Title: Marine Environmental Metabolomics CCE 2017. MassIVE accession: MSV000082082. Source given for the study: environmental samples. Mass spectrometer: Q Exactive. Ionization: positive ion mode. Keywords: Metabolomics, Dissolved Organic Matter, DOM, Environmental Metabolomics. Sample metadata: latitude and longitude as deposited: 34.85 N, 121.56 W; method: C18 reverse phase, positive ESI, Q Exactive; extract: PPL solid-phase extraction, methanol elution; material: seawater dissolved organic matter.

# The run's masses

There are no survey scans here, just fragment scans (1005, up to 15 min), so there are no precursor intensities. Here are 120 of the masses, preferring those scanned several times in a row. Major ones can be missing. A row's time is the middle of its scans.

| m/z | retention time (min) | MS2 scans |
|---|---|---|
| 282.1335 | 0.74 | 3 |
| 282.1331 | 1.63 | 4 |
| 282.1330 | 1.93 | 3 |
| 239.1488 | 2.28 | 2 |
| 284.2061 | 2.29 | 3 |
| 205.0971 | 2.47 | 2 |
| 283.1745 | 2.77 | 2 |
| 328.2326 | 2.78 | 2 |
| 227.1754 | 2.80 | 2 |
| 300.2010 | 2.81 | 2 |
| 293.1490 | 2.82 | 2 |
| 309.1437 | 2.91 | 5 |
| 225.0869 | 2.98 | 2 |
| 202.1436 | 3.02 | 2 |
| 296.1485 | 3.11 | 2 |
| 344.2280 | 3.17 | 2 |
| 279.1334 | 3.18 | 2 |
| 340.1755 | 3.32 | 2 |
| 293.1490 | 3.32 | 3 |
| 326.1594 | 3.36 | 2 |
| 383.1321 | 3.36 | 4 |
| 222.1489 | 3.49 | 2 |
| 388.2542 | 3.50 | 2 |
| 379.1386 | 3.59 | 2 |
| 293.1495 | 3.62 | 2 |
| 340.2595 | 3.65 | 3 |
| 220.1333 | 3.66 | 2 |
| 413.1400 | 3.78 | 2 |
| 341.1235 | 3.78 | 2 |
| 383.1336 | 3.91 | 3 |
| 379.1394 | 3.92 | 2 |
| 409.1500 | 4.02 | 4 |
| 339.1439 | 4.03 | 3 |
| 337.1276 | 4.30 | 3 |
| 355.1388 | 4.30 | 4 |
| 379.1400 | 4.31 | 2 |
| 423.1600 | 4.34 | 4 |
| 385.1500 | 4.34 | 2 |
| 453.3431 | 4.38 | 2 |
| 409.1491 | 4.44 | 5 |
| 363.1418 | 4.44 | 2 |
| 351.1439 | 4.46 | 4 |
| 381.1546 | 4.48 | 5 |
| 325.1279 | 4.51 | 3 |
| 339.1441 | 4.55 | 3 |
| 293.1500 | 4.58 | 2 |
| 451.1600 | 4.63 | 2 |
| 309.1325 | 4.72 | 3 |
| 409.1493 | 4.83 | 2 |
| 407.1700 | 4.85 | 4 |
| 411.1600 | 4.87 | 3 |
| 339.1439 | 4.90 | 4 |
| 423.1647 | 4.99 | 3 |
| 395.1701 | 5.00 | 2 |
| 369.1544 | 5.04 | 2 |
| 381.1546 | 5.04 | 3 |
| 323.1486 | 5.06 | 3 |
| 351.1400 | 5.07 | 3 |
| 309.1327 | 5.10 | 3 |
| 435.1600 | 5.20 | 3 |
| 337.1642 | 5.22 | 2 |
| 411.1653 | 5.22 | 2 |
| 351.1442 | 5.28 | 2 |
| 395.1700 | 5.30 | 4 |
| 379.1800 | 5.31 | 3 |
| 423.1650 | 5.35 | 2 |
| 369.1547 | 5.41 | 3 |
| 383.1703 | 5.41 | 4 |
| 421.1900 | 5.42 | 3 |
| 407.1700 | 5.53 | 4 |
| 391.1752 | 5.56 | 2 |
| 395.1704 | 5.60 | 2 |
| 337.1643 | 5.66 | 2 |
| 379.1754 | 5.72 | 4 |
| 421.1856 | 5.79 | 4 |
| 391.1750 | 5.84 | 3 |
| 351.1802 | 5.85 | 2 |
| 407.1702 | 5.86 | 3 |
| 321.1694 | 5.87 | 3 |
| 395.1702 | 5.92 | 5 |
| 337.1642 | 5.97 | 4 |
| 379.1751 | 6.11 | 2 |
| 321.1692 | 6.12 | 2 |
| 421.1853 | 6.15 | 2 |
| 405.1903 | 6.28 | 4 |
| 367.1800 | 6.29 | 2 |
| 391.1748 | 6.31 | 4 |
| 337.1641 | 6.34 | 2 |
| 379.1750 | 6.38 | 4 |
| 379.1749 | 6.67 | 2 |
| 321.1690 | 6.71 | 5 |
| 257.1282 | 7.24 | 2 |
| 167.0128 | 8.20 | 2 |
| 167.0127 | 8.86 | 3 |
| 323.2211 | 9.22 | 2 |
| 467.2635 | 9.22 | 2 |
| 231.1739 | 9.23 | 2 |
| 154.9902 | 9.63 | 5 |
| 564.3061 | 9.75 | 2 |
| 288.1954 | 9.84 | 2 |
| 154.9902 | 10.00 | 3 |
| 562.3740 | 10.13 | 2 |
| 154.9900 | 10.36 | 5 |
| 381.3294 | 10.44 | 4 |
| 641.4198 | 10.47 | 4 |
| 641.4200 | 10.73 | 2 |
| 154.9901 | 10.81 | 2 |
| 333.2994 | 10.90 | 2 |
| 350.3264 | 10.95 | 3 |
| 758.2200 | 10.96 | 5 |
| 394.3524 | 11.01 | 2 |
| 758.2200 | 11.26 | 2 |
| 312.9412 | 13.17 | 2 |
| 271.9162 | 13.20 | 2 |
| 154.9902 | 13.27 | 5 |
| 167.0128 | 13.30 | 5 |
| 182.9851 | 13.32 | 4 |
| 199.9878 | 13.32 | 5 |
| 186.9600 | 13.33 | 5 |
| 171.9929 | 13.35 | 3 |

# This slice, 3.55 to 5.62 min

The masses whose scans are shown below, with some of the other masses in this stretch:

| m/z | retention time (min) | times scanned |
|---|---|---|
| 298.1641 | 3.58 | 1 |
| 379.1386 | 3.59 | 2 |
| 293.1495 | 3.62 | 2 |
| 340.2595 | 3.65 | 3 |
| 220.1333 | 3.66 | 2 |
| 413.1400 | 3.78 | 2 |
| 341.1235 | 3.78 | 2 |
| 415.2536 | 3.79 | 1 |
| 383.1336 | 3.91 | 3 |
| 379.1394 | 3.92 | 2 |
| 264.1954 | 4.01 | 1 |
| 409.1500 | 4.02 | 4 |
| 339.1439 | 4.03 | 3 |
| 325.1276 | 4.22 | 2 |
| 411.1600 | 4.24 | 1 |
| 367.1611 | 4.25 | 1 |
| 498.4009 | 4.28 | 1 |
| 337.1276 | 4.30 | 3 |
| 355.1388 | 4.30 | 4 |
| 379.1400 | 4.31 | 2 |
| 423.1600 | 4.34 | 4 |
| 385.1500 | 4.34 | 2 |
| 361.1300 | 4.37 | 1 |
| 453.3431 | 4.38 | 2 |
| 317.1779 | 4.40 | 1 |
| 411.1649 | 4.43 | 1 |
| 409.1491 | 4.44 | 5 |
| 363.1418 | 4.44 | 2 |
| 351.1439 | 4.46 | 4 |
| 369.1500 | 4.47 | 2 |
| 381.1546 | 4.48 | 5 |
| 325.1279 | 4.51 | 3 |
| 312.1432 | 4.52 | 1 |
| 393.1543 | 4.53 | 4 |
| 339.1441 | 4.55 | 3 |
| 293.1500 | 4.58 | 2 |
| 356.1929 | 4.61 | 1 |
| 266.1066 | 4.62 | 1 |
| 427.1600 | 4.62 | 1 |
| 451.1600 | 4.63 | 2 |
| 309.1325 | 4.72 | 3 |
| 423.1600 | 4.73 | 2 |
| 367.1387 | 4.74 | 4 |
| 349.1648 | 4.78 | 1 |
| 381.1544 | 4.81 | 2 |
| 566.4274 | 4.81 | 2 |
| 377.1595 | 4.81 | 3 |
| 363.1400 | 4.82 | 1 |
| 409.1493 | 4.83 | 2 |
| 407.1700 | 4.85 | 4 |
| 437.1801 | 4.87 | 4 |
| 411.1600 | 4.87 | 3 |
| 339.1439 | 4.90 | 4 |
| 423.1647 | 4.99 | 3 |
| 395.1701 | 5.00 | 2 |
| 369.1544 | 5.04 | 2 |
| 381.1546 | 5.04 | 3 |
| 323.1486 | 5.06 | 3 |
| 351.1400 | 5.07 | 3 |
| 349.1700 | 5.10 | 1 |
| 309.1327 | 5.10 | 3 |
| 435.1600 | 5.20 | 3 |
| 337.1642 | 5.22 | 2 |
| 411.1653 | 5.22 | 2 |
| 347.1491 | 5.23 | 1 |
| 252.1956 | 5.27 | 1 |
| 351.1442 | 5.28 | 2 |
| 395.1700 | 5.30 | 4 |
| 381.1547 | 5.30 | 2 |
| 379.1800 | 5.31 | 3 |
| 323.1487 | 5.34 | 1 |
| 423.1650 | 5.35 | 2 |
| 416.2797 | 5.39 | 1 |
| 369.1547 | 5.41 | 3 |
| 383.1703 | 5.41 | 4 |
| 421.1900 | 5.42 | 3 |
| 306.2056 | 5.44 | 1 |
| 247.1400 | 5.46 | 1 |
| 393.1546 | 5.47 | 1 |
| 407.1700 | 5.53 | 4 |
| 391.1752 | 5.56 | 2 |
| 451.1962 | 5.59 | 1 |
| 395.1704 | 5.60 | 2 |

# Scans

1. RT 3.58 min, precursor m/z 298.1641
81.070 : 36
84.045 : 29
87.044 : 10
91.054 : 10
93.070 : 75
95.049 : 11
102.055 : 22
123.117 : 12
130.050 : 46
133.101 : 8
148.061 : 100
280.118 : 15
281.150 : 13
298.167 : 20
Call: Level 3: related to the [M+H]+ ion of a known compound, CC(=CCNC(CCC(=O)O)C(=O)O)CCC=C(C)C(=O)O, with -O (-15.9949 Da). Ion C15H24NO5+, neutral C15H23NO5. The formula is firmer than the structure.
Annotated peaks: m/z 298.167 precursor; m/z 148.061 C5H10NO4+ loss of C10H14O; m/z 133.101 C10H13+ loss of C5H11NO5; m/z 130.050 C5H8NO3+ loss of C10H16O2; m/z 123.117 C9H15+ loss of C6H9NO5; m/z 102.055 C4H8NO2+ loss of C11H16O3; m/z 95.049 C6H7O+; m/z 93.070 C7H9+; m/z 91.054 C7H7+; m/z 84.045 C4H6NO+; m/z 81.070 C6H9+

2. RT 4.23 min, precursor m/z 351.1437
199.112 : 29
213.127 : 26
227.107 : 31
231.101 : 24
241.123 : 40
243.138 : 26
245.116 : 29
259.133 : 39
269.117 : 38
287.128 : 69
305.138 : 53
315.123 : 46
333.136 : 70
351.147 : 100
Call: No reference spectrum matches. No confident formula. Precursor loses 2 H2O to 315.123, CH2O2 to 305.138, CH2O2 + H2O to 287.128.

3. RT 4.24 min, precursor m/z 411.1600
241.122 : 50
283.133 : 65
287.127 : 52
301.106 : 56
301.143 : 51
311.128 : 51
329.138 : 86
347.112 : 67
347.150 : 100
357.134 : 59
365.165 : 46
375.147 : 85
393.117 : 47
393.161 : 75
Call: Probably not a sample metabolite as such: calcium adduct ion, CaC15H33NO7S+.

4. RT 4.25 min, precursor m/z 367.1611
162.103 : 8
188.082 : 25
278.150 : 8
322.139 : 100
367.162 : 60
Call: Best ion formula, uncertain: C16H23N4O6+.
Annotated peaks: m/z 367.162 precursor; m/z 322.139 C15H20N3O5+ loss of CH3NO; m/z 278.150 C14H20N3O3+ loss of C2H3NO3; m/z 188.082 C10H10N3O+ loss of C6H13NO5; m/z 162.103 C9H12N3+

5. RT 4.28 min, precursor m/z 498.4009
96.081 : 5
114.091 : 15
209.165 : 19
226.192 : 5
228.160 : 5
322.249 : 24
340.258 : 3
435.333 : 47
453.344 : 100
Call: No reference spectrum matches. No confident formula. Precursor loses C2H7N to 453.344. Small ions: 114.091 C6H12NO+, 96.081 C6H10N+.

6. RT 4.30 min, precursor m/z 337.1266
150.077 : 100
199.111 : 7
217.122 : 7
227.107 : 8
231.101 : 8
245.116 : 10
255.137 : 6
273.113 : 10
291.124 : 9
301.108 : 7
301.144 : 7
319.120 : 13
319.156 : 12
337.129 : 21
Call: Best ion formula, uncertain: C17H21O7+. A better scan would help confirm this.

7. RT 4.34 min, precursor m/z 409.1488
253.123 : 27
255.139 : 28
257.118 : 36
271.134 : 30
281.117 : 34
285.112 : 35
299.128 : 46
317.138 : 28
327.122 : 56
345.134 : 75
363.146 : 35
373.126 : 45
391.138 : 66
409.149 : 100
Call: Tentatively Eurycomanone, C=C1C(O)C2(O)OCC34C(CC5C(C)=CC(=O)C(O)C5(C)C23)OC(=O)C(O)C14O or a related isomer (C20H24O9, [M+H]+).
Annotated peaks: m/z 409.149 precursor; m/z 391.138 C20H23O8+ loss of H2O; m/z 345.134 C19H21O6+ loss of CH2O2 + H2O; m/z 327.122 C19H19O5+; m/z 317.138 C18H21O5+ loss of C2H4O4; m/z 299.128 C18H19O4+ loss of C2H6O5; m/z 285.112 C17H17O4+ loss of C3H8O5; m/z 281.117 C18H17O3+; m/z 271.134 C17H19O3+ loss of C3H6O6; m/z 257.118 C16H17O3+ loss of C4H8O6; m/z 255.139 C17H19O2+ loss of C3H6O7; m/z 253.123 C17H17O2+ loss of C3H8O7
Chance of each structure for C20H24O9 [M+H]+: Eurycomanone, C=C1C(O)C2(O)OCC34C(CC5C(C)=CC(=O)C(O)C5(C)C23)OC(=O)C(O)C14O: 0.19; CC1C(=O)OC2C(O)C34C5CC(C(C)(C)C)C36CC(=O)OC6OC4(C(=O)O5)C12O: 0.09; CC1=CC(=O)C(O)C2(C)C1CC1OC(=O)C(O)C3(O)C(C)C4(O)C(=O)OCC13C42: 0.07; not listed: 0.65

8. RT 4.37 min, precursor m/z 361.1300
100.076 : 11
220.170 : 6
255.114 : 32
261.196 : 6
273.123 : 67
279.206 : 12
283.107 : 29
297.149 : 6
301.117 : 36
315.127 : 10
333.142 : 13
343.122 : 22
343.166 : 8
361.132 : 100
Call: Reads as metal adduct ion.

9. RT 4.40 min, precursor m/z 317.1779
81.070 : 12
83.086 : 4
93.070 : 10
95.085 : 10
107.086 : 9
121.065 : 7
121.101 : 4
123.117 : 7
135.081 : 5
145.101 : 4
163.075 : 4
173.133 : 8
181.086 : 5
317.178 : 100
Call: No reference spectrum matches. Tentative formulas, best first: C16H29O4S+ 0.58. Top candidate: [M+H]+ of C16H28O4S. Assuming C16H29O4S+: fragments: 181.086 C10H13O3+, 173.133 C13H17+, 163.075 C10H11O2+, 145.101 C11H13+, 135.081 C9H11O+, 123.117 C9H15+, 121.101 C9H13+, 121.065 C8H9O+, 107.086 C8H11+, 95.085 C7H11+, 93.070 C7H9+, 83.086 C6H11+, 81.070 C6H9+.

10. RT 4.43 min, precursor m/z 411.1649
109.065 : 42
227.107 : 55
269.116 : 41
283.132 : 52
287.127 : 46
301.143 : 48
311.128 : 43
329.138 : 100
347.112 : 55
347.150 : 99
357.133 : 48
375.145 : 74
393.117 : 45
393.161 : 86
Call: Tentatively Bruceine D, CC1=CC(=O)C(O)C2(C)C1CC1OC(=O)C(O)C3(O)C4(C)OCC13C2C(O)C4O or a related isomer (C20H26O9, [M+H]+).
Annotated peaks: m/z 375.145 C20H23O7+ loss of 2 H2O; m/z 357.133 C20H21O6+ loss of 3 H2O; m/z 347.150 C19H23O6+ loss of CH2O2 + H2O; m/z 347.112 C18H19O7+; m/z 329.138 C19H21O5+; m/z 311.128 C19H19O4+; m/z 301.143 C18H21O4+ loss of C2H6O5; m/z 287.127 C17H19O4+ loss of C3H8O5; m/z 283.132 C18H19O3+; m/z 227.107 C15H15O2+ loss of C5H12O7; m/z 109.065 C7H9O+

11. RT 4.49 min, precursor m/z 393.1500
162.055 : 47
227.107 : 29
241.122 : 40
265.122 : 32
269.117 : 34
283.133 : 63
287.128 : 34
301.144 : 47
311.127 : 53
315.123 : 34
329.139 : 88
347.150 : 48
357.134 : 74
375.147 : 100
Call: Probably not a sample metabolite as such: calcium adduct ion, CaC15H31NO6S+.

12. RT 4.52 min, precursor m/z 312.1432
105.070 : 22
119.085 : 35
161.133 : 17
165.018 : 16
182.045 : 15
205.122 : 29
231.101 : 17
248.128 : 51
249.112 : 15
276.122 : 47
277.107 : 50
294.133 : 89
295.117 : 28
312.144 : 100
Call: C15H22NO6+; most likely C15H21NO6 as [M+H]+. No structure assigned.
Annotated peaks: m/z 312.144 precursor; m/z 295.117 C15H19O6+ loss of NH3; m/z 294.133 C15H20NO5+ loss of H2O; m/z 277.107 C15H17O5+ loss of H2O + NH3; m/z 276.122 C15H18NO4+ loss of 2 H2O; m/z 249.112 C14H17O4+ loss of CH5NO2; m/z 248.128 C14H18NO3+ loss of CH2O2 + H2O; m/z 231.101 C14H15O3+; m/z 205.122 C13H17O2+ loss of C2H5NO4; m/z 182.045 C8H8NO4+ loss of C7H14O2; m/z 165.018 C8H5O4+ loss of C7H17NO2; m/z 161.133 C12H17+ loss of C3H5NO6; m/z 119.085 C9H11+ loss of C6H11NO6; m/z 105.070 C8H9+

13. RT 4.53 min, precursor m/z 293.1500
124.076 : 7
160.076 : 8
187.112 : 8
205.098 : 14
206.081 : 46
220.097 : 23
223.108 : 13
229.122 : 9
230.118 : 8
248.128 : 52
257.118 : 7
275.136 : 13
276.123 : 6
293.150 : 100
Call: Best ion formula, uncertain: C15H21N2O4+. A better scan would help confirm this.
Annotated peaks: m/z 293.150 precursor; m/z 276.123 C15H18NO4+ loss of NH3; m/z 248.128 C14H18NO3+ loss of CH3NO; m/z 230.118 C14H16NO2+ loss of CH5NO2; m/z 223.108 C11H15N2O3+ loss of C4H6O; m/z 220.097 C12H14NO3+ loss of C3H7NO; m/z 206.081 C11H12NO3+ loss of C4H9NO; m/z 205.098 C11H13N2O2+ loss of C4H8O2; m/z 187.112 C13H15O+ loss of C2H6N2O3; m/z 160.076 C10H10NO+ loss of C5H11NO3; m/z 124.076 C7H10NO+ loss of C8H11NO3

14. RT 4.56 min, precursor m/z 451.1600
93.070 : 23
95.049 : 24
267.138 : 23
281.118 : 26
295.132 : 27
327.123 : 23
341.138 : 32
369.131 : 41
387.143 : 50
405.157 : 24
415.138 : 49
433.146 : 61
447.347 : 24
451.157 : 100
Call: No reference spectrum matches. No confident formula. Small ions: 95.049 C6H7O+, 93.070 C7H9+.

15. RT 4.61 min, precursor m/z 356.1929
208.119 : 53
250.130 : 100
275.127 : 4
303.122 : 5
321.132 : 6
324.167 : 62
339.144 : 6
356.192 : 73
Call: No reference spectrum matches. No confident formula. Precursor loses CH4O to 324.167.

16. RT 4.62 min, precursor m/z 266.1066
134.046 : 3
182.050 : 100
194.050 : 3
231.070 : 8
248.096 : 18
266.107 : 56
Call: Likely CSc1nc(NCC=C(C)CO)c2[nH]cnc2n1 (C11H15N5OS, [M+H]+).
Annotated peaks: m/z 266.107 precursor; m/z 248.096 C11H14N5S+ loss of H2O; m/z 231.070 C11H11N4S+ loss of H2O + NH3; m/z 182.050 C6H8N5S+ from *Nc1nc(SC)nc2nc[nH]c12
Chance of each structure for C11H15N5OS [M+H]+: CSc1nc(NCC=C(C)CO)c2[nH]cnc2n1: 0.80; not listed: 0.20

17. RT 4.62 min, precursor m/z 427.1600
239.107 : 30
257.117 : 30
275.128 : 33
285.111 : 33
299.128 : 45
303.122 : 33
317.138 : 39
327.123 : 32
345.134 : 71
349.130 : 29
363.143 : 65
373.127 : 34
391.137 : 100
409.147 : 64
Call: C20H27O10+; most likely C20H26O10 as [M+H]+. No structure assigned.
Annotated peaks: m/z 363.143 C19H23O7+ loss of CH2O2 + H2O; m/z 349.130 C18H21O7+ loss of C2H6O3; m/z 345.134 C19H21O6+; m/z 327.123 C19H19O5+; m/z 317.138 C18H21O5+ loss of C2H6O5; m/z 303.122 C17H19O5+ loss of C3H8O5; m/z 299.128 C18H19O4+; m/z 275.128 C16H19O4+ loss of C4H8O6; m/z 257.117 C16H17O3+ loss of C4H10O7

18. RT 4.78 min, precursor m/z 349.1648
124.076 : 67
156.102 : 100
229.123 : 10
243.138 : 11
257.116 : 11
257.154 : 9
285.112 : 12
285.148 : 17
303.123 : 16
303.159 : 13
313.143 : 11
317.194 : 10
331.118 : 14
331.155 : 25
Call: C19H25O6+; most likely C19H24O6 as [M+H]+. No structure assigned.

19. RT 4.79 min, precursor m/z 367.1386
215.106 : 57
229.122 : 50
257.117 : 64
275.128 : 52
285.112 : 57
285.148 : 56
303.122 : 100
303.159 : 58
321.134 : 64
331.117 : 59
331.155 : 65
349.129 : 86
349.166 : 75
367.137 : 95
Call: C18H23O8+; most likely C18H22O8 as [M+H]+. No structure assigned.
Annotated peaks: m/z 367.137 precursor; m/z 349.129 C18H21O7+ loss of H2O; m/z 331.117 C18H19O6+ loss of 2 H2O; m/z 321.134 C17H21O6+ loss of CH2O2; m/z 303.122 C17H19O5+ loss of CH2O2 + H2O; m/z 285.112 C17H17O4+; m/z 275.128 C16H19O4+ loss of C2H4O4; m/z 257.117 C16H17O3+ loss of C2H6O5; m/z 229.122 C15H17O2+ loss of C3H6O6; m/z 215.106 C14H15O2+ loss of C4H8O6

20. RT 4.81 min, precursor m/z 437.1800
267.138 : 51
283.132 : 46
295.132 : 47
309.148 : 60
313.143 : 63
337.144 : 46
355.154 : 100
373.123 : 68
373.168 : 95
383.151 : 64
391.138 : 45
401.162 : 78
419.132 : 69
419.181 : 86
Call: C22H29O9+; most likely C22H28O9 as [M+H]+. No structure assigned.
Annotated peaks: m/z 391.138 C20H23O8+ loss of C2H6O; m/z 383.151 C22H23O6+ loss of 3 H2O; m/z 355.154 C21H23O5+; m/z 337.144 C21H21O4+; m/z 313.143 C19H21O4+ loss of C3H8O5; m/z 309.148 C20H21O3+; m/z 295.132 C19H19O3+; m/z 267.138 C18H19O2+ loss of C4H10O7

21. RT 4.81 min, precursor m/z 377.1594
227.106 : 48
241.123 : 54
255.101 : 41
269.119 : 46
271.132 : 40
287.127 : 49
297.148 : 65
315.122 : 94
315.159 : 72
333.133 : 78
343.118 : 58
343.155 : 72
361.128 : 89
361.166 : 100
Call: Composition C20H25O7+; not identified further.
Annotated peaks: m/z 361.128 C19H21O7+ loss of CH4; m/z 343.118 C19H19O6+; m/z 333.133 C18H21O6+ loss of C2H4O; m/z 315.159 C19H23O4+ loss of CH2O3; m/z 315.122 C18H19O5+ loss of C2H6O2; m/z 297.148 C19H21O3+ loss of CH4O4; m/z 287.127 C17H19O4+ loss of C3H6O3; m/z 271.132 C17H19O3+ loss of C3H6O4; m/z 241.123 C16H17O2+ loss of C4H8O5; m/z 227.106 C15H15O2+ loss of C5H10O5

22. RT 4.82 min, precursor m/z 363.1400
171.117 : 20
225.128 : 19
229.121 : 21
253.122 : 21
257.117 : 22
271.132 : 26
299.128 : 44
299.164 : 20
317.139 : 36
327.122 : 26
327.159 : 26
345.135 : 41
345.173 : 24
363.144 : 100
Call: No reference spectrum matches. No confident formula. Small ions: 171.117 C13H15+.

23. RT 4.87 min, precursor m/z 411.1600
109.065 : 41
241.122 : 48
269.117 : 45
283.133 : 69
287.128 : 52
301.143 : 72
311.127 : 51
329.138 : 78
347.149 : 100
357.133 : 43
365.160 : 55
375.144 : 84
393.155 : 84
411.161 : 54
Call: Reads as metal adduct ion.

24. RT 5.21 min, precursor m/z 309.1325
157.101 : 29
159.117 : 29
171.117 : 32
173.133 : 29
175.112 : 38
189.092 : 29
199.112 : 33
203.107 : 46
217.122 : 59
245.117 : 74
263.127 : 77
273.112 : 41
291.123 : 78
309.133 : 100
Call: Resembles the [M+H]+ spectrum of 14-Hydroxy-Parthenolide (C=C1C(=O)OC2C1CCC(CO)=CCCC1(C)OC21, m/z 265.1434); the precursor differs by +CO2. That gives C16H20O6 ([M+H]+). The link is tentative.
Annotated peaks: m/z 309.133 precursor; m/z 291.123 C16H19O5+ loss of H2O; m/z 273.112 C16H17O4+ loss of 2 H2O; m/z 263.127 C15H19O4+ loss of CH2O2; m/z 245.117 C15H17O3+ loss of CH2O2 + H2O; m/z 217.122 C14H17O2+ loss of C2H4O4; m/z 203.107 C13H15O2+ loss of C3H6O4; m/z 199.112 C14H15O+ loss of C2H6O5; m/z 189.092 C12H13O2+ loss of C4H8O4; m/z 175.112 C12H15O+ loss of C4H6O5; m/z 173.133 C13H17+ loss of C3H4O6; m/z 171.117 C13H15+ loss of C3H6O6; m/z 159.117 C12H15+ loss of C4H6O6; m/z 157.101 C12H13+ loss of C4H8O6

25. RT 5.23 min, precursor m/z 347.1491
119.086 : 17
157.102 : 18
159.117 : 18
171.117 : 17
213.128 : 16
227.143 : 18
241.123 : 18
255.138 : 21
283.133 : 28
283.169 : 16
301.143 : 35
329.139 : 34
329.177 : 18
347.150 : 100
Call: Composition C19H23O6+; not identified further.
Annotated peaks: m/z 347.150 precursor; m/z 329.139 C19H21O5+ loss of H2O; m/z 301.143 C18H21O4+ loss of CH2O2; m/z 283.133 C18H19O3+ loss of CH2O2 + H2O; m/z 255.138 C17H19O2+ loss of C2H4O4; m/z 241.123 C16H17O2+ loss of C3H6O4; m/z 227.143 C16H19O+ loss of C3H4O5; m/z 213.128 C15H17O+ loss of C4H6O5; m/z 171.117 C13H15+ loss of C6H8O6; m/z 159.117 C12H15+ loss of C7H8O6; m/z 157.102 C12H13+ loss of C7H10O6; m/z 119.086 C9H11+

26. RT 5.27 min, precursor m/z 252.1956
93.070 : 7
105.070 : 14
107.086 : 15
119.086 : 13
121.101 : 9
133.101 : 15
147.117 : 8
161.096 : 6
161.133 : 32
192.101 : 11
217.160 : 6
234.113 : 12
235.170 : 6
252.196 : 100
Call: Composition C15H26NO2+; not identified further.
Annotated peaks: m/z 252.196 precursor; m/z 235.170 C15H23O2+ loss of NH3; m/z 217.160 C15H21O+ loss of H2O + NH3; m/z 161.133 C12H17+ loss of C3H9NO2; m/z 147.117 C11H15+ loss of C4H11NO2; m/z 133.101 C10H13+ loss of C5H13NO2; m/z 121.101 C9H13+ loss of C6H13NO2; m/z 119.086 C9H11+ loss of C6H15NO2; m/z 107.086 C8H11+ loss of C7H15NO2; m/z 105.070 C8H9+ loss of C7H17NO2; m/z 93.070 C7H9+ loss of C8H17NO2

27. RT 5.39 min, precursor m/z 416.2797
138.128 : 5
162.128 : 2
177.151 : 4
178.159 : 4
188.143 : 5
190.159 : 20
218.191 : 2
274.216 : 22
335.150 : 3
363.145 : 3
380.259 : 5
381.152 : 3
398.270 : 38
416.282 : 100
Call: C25H38NO4+; most likely C25H37NO4 as [M+H]+. No structure assigned.
Annotated peaks: m/z 416.282 precursor; m/z 398.270 C25H36NO3+ loss of H2O; m/z 380.259 C25H34NO2+ loss of 2 H2O; m/z 274.216 C18H28NO+ loss of C7H10O3; m/z 218.191 C15H24N+ loss of C10H14O4; m/z 190.159 C13H20N+; m/z 188.143 C13H18N+; m/z 178.159 C12H20N+; m/z 177.151 C12H19N+•; m/z 162.128 C11H16N+; m/z 138.128 C9H16N+
Chance of each structure for C25H37NO4 [M+H]+: Phomacin C, CC1=CC2C=C(C)C(C)C3C(CC(C)C)NC(=O)C23C(=O)C=CC(O)CC(CO)C1: 0.09; Cytochrysin B, CC1=CC2C=C(C)C(C)C3C(CC(C)C)NC(=O)C23OC(=O)C=CC(O)CC(C)C1: 0.04; not listed: 0.87

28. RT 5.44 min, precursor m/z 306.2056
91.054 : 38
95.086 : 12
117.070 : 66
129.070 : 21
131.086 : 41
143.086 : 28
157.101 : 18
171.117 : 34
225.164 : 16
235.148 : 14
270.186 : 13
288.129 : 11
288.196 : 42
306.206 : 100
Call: Best ion formula, uncertain: C18H28NO3+.
Annotated peaks: m/z 306.206 precursor; m/z 288.196 C18H26NO2+ loss of H2O; m/z 270.186 C18H24NO+ loss of 2 H2O; m/z 235.148 C18H19+; m/z 225.164 C17H21+; m/z 171.117 C13H15+ loss of C5H13NO3; m/z 157.101 C12H13+ loss of C6H15NO3; m/z 143.086 C11H11+ loss of C7H17NO3; m/z 131.086 C10H11+ loss of C8H17NO3; m/z 129.070 C10H9+ loss of C8H19NO3; m/z 117.070 C9H9+ loss of C9H19NO3; m/z 95.086 C7H11+; m/z 91.054 C7H7+

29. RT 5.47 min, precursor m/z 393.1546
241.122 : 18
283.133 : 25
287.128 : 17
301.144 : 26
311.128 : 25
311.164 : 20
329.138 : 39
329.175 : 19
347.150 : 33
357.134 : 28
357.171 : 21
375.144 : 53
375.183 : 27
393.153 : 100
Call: Composition C20H25O8+; not identified further.
Annotated peaks: m/z 393.153 precursor; m/z 375.144 C20H23O7+ loss of H2O; m/z 357.134 C20H21O6+ loss of 2 H2O; m/z 347.150 C19H23O6+ loss of CH2O2; m/z 329.138 C19H21O5+ loss of CH2O2 + H2O; m/z 311.128 C19H19O4+; m/z 301.144 C18H21O4+ loss of C2H4O4; m/z 287.128 C17H19O4+ loss of C3H6O4; m/z 283.133 C18H19O3+ loss of C2H6O5; m/z 241.122 C16H17O2+ loss of C4H8O6

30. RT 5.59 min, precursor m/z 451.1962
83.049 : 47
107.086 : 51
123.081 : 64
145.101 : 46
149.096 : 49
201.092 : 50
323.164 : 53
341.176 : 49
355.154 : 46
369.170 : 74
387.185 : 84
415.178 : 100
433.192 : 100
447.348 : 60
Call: Best ion formula, uncertain: C23H31O9+. A better scan would help confirm this.
Annotated peaks: m/z 369.170 C22H25O5+; m/z 355.154 C21H23O5+; m/z 341.176 C21H25O4+ loss of C2H6O5; m/z 323.164 C21H23O3+; m/z 201.092 C13H13O2+; m/z 149.096 C10H13O+; m/z 145.101 C11H13+; m/z 123.081 C8H11O+; m/z 107.086 C8H11+; m/z 83.049 C5H7O+

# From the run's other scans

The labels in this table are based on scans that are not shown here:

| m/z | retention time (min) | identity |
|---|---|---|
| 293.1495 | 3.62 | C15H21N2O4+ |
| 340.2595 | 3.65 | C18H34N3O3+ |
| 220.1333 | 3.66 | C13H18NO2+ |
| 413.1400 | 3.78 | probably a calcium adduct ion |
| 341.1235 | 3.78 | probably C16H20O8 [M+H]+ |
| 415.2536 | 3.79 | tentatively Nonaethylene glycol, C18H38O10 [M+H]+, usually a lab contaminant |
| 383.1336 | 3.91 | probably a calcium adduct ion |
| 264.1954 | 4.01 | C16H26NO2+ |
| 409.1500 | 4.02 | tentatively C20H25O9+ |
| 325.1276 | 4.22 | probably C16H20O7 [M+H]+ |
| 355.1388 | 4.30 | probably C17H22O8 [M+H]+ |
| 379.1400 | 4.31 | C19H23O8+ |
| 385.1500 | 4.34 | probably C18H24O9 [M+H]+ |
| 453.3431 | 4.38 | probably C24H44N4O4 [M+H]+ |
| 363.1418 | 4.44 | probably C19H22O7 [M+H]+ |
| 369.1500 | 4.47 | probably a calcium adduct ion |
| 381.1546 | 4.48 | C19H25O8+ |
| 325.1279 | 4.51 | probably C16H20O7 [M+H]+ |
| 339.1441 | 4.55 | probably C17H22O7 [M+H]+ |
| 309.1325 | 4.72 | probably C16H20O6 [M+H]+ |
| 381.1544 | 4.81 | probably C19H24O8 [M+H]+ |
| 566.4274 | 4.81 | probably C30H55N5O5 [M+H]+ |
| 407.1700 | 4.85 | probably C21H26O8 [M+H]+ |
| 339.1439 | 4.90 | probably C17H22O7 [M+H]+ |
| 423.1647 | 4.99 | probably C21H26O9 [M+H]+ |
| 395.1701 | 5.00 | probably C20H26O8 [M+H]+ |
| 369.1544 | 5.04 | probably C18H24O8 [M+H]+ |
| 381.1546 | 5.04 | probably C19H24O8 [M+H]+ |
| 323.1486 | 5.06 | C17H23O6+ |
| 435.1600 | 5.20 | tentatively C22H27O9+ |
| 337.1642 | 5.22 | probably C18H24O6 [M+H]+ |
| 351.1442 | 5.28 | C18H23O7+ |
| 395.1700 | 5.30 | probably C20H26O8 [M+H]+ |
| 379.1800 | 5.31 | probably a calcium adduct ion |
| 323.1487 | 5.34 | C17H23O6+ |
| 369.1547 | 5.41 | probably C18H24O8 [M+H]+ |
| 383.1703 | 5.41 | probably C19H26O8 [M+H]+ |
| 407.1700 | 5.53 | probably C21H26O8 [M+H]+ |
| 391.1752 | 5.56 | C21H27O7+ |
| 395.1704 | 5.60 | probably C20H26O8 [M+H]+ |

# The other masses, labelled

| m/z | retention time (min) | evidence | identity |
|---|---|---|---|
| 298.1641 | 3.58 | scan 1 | probably C15H23NO5 [M+H]+ |
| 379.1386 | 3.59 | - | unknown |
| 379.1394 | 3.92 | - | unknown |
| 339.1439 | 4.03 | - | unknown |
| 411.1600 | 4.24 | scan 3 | probably a calcium adduct ion |
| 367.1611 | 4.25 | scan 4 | tentatively C16H23N4O6+ |
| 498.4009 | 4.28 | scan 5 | unknown |
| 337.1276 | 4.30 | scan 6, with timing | probably [M+H-H2O]+ of the molecule that gives 355.1388 (C17H22O8) |
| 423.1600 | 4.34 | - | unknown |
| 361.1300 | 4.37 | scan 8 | probably a metal adduct ion |
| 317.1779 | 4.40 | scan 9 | unknown |
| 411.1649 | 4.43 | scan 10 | tentatively Bruceine D or an isomer, C20H26O9 [M+H]+ |
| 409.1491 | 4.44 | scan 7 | tentatively Eurycomanone or an isomer, C20H24O9 [M+H]+ |
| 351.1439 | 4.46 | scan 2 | unknown |
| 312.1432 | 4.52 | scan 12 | probably C15H21NO6 [M+H]+ |
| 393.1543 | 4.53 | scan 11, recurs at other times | probably a calcium adduct ion (perhaps background, or a peak's tail) |
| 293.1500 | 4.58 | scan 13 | tentatively C15H21N2O4+ |
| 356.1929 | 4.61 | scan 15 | unknown |
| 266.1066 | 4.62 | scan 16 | likely CSc1nc(NCC=C(C)CO)c2[nH]cnc2n1, C11H15N5OS [M+H]+ |
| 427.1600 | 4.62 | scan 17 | probably C20H26O10 [M+H]+ |
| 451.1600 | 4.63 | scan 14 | unknown |
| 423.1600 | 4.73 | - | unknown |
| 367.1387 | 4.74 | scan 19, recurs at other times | probably C18H22O8 [M+H]+ (perhaps background, or a peak's tail) |
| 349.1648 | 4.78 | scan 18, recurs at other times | probably C19H24O6 [M+H]+ (perhaps background, or a peak's tail) |
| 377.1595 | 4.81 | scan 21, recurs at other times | C20H25O7+ (perhaps background, or a peak's tail) |
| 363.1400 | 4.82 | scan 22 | unknown |
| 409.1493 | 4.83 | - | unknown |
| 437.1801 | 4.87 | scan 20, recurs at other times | probably C22H28O9 [M+H]+ (perhaps background, or a peak's tail) |
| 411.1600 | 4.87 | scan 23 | probably a metal adduct ion |
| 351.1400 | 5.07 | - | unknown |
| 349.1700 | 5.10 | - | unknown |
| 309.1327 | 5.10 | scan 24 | probably C16H20O6 [M+H]+ |
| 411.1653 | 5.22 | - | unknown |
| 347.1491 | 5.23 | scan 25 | C19H23O6+ |
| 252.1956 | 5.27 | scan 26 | C15H26NO2+ |
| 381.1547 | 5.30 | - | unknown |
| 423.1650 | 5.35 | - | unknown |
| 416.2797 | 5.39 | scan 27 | probably C25H37NO4 [M+H]+ |
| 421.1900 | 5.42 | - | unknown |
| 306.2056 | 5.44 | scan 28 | tentatively C18H28NO3+ |
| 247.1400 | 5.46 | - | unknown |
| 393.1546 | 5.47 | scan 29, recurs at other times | C20H25O8+ (perhaps background, or a peak's tail) |
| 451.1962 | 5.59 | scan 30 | tentatively C23H31O9+ |

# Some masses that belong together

- At 4.30 min, 2 masses probably come from one molecule, C17H22O8: 355.1388 [M+H]+ and 337.1276 [M+H-H2O]+.